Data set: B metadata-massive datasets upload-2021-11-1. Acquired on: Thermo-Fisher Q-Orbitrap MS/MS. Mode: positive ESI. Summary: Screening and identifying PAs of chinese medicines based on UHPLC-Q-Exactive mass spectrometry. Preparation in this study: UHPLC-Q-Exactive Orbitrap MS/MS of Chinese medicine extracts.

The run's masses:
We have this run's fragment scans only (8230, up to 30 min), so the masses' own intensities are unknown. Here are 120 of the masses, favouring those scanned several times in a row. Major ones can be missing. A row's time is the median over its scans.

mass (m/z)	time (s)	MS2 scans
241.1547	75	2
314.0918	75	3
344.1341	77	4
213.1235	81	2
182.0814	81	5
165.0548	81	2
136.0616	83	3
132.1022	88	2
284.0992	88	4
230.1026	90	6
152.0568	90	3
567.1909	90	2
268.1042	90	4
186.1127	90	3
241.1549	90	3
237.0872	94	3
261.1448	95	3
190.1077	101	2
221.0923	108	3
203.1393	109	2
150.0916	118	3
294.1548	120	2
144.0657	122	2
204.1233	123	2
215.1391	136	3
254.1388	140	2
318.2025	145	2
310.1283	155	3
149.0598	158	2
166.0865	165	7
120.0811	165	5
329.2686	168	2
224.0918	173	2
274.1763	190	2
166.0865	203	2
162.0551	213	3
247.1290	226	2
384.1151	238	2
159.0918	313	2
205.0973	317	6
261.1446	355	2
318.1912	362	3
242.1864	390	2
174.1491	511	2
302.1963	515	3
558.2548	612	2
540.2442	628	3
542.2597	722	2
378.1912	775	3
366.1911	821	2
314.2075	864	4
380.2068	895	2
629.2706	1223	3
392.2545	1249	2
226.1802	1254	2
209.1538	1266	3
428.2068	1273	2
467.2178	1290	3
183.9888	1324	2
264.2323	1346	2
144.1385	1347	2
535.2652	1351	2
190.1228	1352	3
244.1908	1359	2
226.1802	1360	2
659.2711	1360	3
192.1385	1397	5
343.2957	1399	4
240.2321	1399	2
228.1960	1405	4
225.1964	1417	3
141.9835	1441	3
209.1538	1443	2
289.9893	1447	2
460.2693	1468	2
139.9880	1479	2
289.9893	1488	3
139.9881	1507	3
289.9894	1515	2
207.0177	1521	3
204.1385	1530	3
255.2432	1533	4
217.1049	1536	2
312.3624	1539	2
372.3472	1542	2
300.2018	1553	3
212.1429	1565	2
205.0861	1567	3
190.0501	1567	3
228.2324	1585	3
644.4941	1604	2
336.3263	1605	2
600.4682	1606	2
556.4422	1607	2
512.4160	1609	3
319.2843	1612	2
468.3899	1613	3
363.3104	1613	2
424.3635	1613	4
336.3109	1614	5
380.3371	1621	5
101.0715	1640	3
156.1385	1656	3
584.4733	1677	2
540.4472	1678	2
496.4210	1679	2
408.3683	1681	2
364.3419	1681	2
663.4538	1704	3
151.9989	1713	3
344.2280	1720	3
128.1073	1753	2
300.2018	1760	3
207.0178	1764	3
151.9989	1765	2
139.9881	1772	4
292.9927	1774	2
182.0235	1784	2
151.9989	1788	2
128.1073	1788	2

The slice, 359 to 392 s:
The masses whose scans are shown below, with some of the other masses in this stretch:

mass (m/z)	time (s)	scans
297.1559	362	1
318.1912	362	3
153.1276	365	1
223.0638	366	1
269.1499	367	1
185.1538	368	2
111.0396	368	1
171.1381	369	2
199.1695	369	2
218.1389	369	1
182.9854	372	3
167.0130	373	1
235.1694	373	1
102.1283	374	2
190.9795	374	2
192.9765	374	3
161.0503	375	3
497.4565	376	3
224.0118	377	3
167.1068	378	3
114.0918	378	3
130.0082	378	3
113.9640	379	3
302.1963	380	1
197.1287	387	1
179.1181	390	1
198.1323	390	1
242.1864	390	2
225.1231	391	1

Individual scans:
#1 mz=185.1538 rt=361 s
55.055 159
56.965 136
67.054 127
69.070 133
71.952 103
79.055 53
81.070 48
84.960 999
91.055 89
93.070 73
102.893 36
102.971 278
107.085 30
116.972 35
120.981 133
Ion C11H21O2+, likely [M+H]+ of C11H20O2; structure open. Much of the strong signal is not assigned to this ion.

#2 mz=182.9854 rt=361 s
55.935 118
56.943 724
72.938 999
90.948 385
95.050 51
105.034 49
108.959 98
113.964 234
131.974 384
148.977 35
Likely inorganic or metal-containing ion. Estimated probability 0.80.

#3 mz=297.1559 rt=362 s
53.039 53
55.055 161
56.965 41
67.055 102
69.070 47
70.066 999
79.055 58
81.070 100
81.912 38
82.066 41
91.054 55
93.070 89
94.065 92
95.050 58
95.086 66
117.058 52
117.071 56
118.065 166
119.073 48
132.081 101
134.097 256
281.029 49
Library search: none. Formula: undetermined. By mass alone: 134.097 C9H12N+, 132.081 C9H10N+, 118.065 C8H8N+, 95.086 C7H11+, 95.050 C6H7O+, 94.065 C6H8N+, 93.070 C7H9+, 81.070 C6H9+, 79.055 C6H7+, 67.055 C5H7+, 55.055 C4H7+, 53.039 C4H5+.

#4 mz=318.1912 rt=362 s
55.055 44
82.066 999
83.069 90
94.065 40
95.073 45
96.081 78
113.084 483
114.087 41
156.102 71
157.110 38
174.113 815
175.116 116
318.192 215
[M+H]+ of C15H27NO6; a weak lead is CC(C)C(O)(C(=O)OCC1CC[N+]2([O-])CCC(O)C12)C(C)O or something close to it. Estimated probability 0.52. Likely class: Pyrrolizidines.
Peak formulas, by exact mass:
  55.055 C4H7+
  82.066 C5H8N+
  96.081 C6H10N+
  156.102 C8H14NO2+ (loss of C7H14O4)
  174.113 C8H16NO3+ (loss of C7H12O3)
  318.192 C15H28NO6+ (precursor)
Ranked candidates for C15H27NO6 [M+H]+:
  31% CC(C)C(O)(C(=O)OCC1CC[N+]2([O-])CCC(O)C12)C(C)O
  15% CC(C)C(O)(C(=O)OC1CC[N+]2([O-])CCC(CO)C12)C(C)O
  54% not listed

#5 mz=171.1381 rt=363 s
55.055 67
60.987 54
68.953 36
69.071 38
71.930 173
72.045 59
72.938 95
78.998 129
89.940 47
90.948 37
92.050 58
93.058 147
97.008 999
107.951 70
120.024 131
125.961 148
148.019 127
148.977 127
Ion C10H19O2+, likely [M+H]+ of C10H18O2; structure open. Much of the strong signal is not assigned to this ion.

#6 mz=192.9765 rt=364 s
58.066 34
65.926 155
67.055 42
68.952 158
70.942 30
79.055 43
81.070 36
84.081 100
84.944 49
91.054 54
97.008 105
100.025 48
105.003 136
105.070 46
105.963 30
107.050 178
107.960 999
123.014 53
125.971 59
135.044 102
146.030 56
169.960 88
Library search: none. Formula: undetermined.

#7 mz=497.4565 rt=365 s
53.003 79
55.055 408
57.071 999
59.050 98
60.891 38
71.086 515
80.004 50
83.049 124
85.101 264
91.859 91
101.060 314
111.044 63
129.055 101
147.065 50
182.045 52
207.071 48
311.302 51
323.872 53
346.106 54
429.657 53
Ion formula probably C31H61O4+. Estimated probability 0.81. Likely class: Fatty Acyls.
Peak formulas, by exact mass:
  53.003 C3HO+
  55.055 C4H7+
  57.071 C4H9+
  59.050 C3H7O+
  71.086 C5H11+
  83.049 C5H7O+
  85.101 C6H13+
  101.060 C5H9O2+
  111.044 C6H7O2+
  129.055 C6H9O3+
  147.065 C6H11O4+

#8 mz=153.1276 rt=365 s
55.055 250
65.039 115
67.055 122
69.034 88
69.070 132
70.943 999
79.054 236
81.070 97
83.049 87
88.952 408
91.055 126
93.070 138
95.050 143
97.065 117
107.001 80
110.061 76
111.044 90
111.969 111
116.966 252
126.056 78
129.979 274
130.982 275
Ion C10H17O+, likely [M+H]+ of C10H16O; structure open. Much of the strong signal is not assigned to this ion.

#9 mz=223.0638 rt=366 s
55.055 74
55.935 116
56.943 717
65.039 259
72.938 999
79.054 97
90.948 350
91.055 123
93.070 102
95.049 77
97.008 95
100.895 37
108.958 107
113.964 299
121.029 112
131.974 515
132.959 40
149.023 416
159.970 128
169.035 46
Likely iron adduct ion: FeC8H15N4+. Estimated probability 0.82.

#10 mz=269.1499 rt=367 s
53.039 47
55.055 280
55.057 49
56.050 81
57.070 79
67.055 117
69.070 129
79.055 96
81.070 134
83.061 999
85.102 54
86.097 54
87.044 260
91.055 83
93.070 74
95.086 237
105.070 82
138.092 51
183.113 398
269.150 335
Ion formula probably C13H21N2O4+. The call may need more than this one scan. Estimated probability 0.52.
Peak formulas, by exact mass:
  53.039 C4H5+
  55.055 C4H7+
  56.050 C3H6N+
  57.070 C4H9+
  67.055 C5H7+
  69.070 C5H9+
  79.055 C6H7+ (loss of C7H14N2O4)
  81.070 C6H9+ (loss of C7H12N2O4)
  83.061 C4H7N2+ (loss of C9H14O4)
  85.102 C6H13+ (loss of C7H8N2O4)
  86.097 C5H12N+ (loss of C8H9NO4)
  87.044 C4H7O2+ (loss of C9H14N2O2)
  91.055 C7H7+ (loss of C6H14N2O4)
  93.070 C7H9+ (loss of C6H12N2O4)
  95.086 C7H11+ (loss of C6H10N2O4)
  105.070 C8H9+ (loss of C5H12N2O4)
  138.092 C8H12NO+ (loss of C5H9NO3)
  183.113 C9H15N2O2+ (loss of C4H6O2)
  269.150 C13H21N2O4+ (precursor)

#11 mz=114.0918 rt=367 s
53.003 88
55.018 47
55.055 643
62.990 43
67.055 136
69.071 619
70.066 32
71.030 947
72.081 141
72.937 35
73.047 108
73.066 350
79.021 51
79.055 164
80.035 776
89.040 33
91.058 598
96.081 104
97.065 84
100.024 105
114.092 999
Ion formula C6H12NO+; adduct and structure open.

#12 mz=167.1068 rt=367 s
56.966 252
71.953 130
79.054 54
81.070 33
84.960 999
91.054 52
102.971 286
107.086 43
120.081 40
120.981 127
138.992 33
Ion formula probably C10H15O2+. The call may need more than this one scan. Much of the strong signal is not assigned to this ion.

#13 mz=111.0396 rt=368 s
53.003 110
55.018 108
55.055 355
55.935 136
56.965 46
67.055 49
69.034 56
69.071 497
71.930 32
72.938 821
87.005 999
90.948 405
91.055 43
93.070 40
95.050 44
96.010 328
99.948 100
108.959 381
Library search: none. Formula: undetermined.

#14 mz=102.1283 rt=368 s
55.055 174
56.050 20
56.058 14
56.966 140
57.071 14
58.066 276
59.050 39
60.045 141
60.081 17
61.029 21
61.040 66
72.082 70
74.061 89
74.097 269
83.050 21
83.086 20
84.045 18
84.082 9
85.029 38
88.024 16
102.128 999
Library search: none. Formula: undetermined. Precursor loses C2H4 to 74.097.

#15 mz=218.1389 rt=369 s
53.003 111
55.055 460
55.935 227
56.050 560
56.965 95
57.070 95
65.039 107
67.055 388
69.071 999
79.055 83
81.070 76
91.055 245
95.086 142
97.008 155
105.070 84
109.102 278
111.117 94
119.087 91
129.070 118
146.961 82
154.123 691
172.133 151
Ion formula C10H20NO4+; adduct and structure open. Estimated probability 1.00. Likely class: Carboxylic acids and derivatives.
Peak formulas, by exact mass:
  53.003 C3HO+
  55.055 C4H7+ (loss of C6H13NO4)
  56.050 C3H6N+ (loss of C7H14O4)
  57.070 C4H9+ (loss of C6H11NO4)
  65.039 C5H5+
  67.055 C5H7+ (loss of C5H13NO4)
  69.071 C5H9+ (loss of C5H11NO4)
  79.055 C6H7+
  81.070 C6H9+ (loss of C4H11NO4)
  91.055 C7H7+
  95.086 C7H11+ (loss of C3H9NO4)
  105.070 C8H9+
  109.102 C8H13+ (loss of C2H7NO4)
  111.117 C8H15+ (loss of C2H5NO4)
  119.087 C9H11+
  129.070 C10H9+
  154.123 C9H16NO+ (loss of CH2O2 + H2O)
  172.133 C9H18NO2+ (loss of CH2O2)

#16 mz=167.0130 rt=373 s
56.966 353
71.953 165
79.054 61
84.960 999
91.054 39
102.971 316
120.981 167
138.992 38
Likely calcium adduct ion: CaC5H7N2O2+. Estimated probability 0.75.

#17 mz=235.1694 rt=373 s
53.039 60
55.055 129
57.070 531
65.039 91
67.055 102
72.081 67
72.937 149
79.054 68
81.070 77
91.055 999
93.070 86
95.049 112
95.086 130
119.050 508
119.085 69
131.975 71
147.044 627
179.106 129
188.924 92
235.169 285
Ion C15H23O2+, likely [M+H]+ of C15H22O2; structure open. Estimated probability 0.91.
Peak formulas, by exact mass:
  53.039 C4H5+ (loss of C11H18O2)
  55.055 C4H7+ (loss of C11H16O2)
  57.070 C4H9+ (loss of C11H14O2)
  65.039 C5H5+ (loss of C10H18O2)
  67.055 C5H7+ (loss of C10H16O2)
  79.054 C6H7+ (loss of C9H16O2)
  81.070 C6H9+ (loss of C9H14O2)
  91.055 C7H7+ (loss of C8H16O2)
  93.070 C7H9+ (loss of C8H14O2)
  95.049 C6H7O+ (loss of C9H16O)
  95.086 C7H11+ (loss of C8H12O2)
  119.050 C8H7O+ (loss of C7H16O)
  119.085 C9H11+ (loss of C6H12O2)
  179.106 C11H15O2+ (loss of C4H8)
  235.169 C15H23O2+ (precursor)
Ranked candidates for C15H22O2 [M+H]+:
  31% 3,5-Ditert-butyl-4-hydroxybenzaldehyde, CC(C)(C)c1cc(C=O)cc(C(C)(C)C)c1O
  5% 3,5-Di-tert-butylsalicylaldehyde, CC(C)(C)c1cc(C=O)c(O)c(C(C)(C)C)c1
  3% 4,7-ditert-butyl-1,3-benzodioxole, CC(C)(C)c1ccc(C(C)(C)C)c2c1OCO2
  61% not listed

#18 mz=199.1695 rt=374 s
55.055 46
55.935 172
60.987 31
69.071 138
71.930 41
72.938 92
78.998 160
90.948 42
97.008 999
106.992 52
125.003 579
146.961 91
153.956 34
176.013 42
Ion formula probably C12H23O2+. The call may need more than this one scan. Much of the strong signal is not assigned to this ion.

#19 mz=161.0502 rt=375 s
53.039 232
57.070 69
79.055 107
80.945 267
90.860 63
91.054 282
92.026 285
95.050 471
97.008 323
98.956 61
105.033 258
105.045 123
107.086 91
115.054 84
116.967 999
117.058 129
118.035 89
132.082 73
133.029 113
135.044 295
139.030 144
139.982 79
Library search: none. Formula: undetermined.

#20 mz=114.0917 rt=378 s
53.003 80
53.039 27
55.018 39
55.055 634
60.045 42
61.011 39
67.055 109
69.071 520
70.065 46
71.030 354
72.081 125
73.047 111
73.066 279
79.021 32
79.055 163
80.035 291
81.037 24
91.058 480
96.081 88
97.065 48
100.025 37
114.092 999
Ion formula C6H12NO+; adduct and structure open. Estimated probability 0.99.
Peak formulas, by exact mass:
  53.003 C3HO+
  53.039 C4H5+ (loss of C2H7NO)
  55.018 C3H3O+ (loss of C3H9N)
  55.055 C4H7+ (loss of C2H5NO)
  60.045 C2H6NO+ (loss of C4H6)
  67.055 C5H7+ (loss of CH5NO)
  69.071 C5H9+ (loss of CH3NO)
  70.065 C4H8N+ (loss of C2H4O)
  72.081 C4H10N+ (loss of C2H2O)
  73.066 C4H9O+ (loss of C2H3N)
  79.055 C6H7+ (loss of H2O + NH3)
  96.081 C6H10N+ (loss of H2O)
  97.065 C6H9O+ (loss of NH3)
  114.092 C6H12NO+ (precursor)

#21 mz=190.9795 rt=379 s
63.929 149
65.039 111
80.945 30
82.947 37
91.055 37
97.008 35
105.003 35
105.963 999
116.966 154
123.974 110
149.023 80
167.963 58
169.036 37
Likely calcium adduct ion: CaC3H7N2O3S+. Estimated probability 0.53.

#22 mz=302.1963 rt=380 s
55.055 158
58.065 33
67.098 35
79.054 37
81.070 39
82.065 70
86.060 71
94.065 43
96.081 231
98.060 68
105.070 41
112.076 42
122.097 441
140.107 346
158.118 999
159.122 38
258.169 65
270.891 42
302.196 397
Ion C15H28NO5+, likely [M+H]+ of C15H27NO5; structure open. Estimated probability 0.98. Likely class: Pyrrolizidines.
Peak formulas, by exact mass:
  55.055 C4H7+
  82.065 C5H8N+
  86.060 C4H8NO+
  94.065 C6H8N+
  96.081 C6H10N+
  98.060 C5H8NO+
  105.070 C8H9+
  112.076 C6H10NO+ (loss of C9H18O4)
  122.097 C8H12N+ (loss of C7H16O5)
  140.107 C8H14NO+ (loss of C7H14O4)
  158.118 C8H16NO2+ (loss of C7H12O3)
  302.196 C15H28NO5+ (precursor)
Ranked candidates for C15H27NO5 [M+H]+:
  34% Megalanthonine, CC(C)C(O)(C(=O)OCC1CCN2CCC(O)C12)C(C)O
  22% Trachelanthine, CC(C)C(O)(C(=O)OCC1CC[N+]2([O-])CCCC12)C(C)O
  3% CC(C)C(O)(C(=O)OC1CCN2CCC(CO)C12)C(C)O
  3% CC(C)C(O)(CO)CC(=O)OCC1CCN2CCC(O)C12
  38% not listed

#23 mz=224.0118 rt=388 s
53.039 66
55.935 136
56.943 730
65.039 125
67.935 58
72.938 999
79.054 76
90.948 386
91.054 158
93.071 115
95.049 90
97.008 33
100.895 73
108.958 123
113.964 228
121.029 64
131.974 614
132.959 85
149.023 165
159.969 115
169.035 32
Likely inorganic or metal-containing ion. Estimated probability 0.80.

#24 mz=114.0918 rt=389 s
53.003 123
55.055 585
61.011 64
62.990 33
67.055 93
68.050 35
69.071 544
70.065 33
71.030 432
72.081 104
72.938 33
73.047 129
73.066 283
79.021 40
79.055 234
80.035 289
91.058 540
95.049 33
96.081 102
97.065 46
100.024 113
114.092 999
Ion formula C6H12NO+; adduct and structure open. Estimated probability 0.99.
Peak formulas, by exact mass:
  53.003 C3HO+
  55.055 C4H7+ (loss of C2H5NO)
  67.055 C5H7+ (loss of CH5NO)
  68.050 C4H6N+ (loss of C2H6O)
  69.071 C5H9+ (loss of CH3NO)
  70.065 C4H8N+ (loss of C2H4O)
  72.081 C4H10N+ (loss of C2H2O)
  73.066 C4H9O+ (loss of C2H3N)
  79.055 C6H7+ (loss of H2O + NH3)
  96.081 C6H10N+ (loss of H2O)
  97.065 C6H9O+ (loss of NH3)
  114.092 C6H12NO+ (precursor)

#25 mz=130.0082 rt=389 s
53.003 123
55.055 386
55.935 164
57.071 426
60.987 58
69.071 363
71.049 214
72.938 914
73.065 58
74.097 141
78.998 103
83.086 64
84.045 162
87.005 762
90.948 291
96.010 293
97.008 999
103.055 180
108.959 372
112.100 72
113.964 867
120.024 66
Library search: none. Formula: undetermined.

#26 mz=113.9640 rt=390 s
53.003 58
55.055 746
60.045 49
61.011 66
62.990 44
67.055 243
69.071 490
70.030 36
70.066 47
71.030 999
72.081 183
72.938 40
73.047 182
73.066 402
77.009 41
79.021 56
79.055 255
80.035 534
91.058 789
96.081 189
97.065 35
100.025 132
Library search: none. Formula: undetermined.

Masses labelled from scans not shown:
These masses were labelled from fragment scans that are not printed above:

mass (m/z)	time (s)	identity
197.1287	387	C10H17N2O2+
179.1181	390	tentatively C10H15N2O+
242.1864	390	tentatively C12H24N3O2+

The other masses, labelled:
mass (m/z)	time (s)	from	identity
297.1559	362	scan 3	not assigned
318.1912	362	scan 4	tentatively CC(C)C(O)(C(=O)OCC1CC[N+]2([O-])CCC(O)C12)C(C)O or an isomer, C15H27NO6 [M+H]+
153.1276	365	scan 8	probably C10H16O [M+H]+ (the spectrum may be mixed)
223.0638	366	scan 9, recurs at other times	probably an iron adduct ion (perhaps background, or a peak's tail)
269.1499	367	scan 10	tentatively C13H21N2O4+
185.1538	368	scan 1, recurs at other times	probably C11H20O2 [M+H]+ (the spectrum may be mixed) (perhaps background, or a peak's tail)
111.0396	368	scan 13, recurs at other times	not assigned (perhaps background, or a peak's tail)
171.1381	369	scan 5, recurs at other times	probably C10H18O2 [M+H]+ (the spectrum may be mixed) (perhaps background, or a peak's tail)
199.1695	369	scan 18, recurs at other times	tentatively C12H23O2+ (the spectrum may be mixed) (perhaps background, or a peak's tail)
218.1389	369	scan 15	C10H20NO4+
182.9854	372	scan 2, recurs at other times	probably an inorganic or metal-containing ion (perhaps background, or a peak's tail)
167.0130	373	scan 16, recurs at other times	probably a calcium adduct ion (perhaps background, or a peak's tail)
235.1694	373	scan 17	probably C15H22O2 [M+H]+
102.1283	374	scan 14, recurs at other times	not assigned (perhaps background, or a peak's tail)
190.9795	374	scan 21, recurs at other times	probably a calcium adduct ion (perhaps background, or a peak's tail)
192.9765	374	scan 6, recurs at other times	not assigned (perhaps background, or a peak's tail)
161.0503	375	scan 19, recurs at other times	not assigned (perhaps background, or a peak's tail)
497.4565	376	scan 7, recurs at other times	tentatively C31H61O4+ (perhaps background, or a peak's tail)
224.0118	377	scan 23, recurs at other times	probably an inorganic or metal-containing ion (perhaps background, or a peak's tail)
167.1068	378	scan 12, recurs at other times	tentatively C10H15O2+ (the spectrum may be mixed) (perhaps background, or a peak's tail)
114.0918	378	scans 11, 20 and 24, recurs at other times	probably C6H12NO+ (perhaps background, or a peak's tail)
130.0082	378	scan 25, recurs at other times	not assigned (perhaps background, or a peak's tail)
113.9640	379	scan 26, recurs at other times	not assigned (perhaps background, or a peak's tail)
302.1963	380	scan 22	probably C15H27NO5 [M+H]+
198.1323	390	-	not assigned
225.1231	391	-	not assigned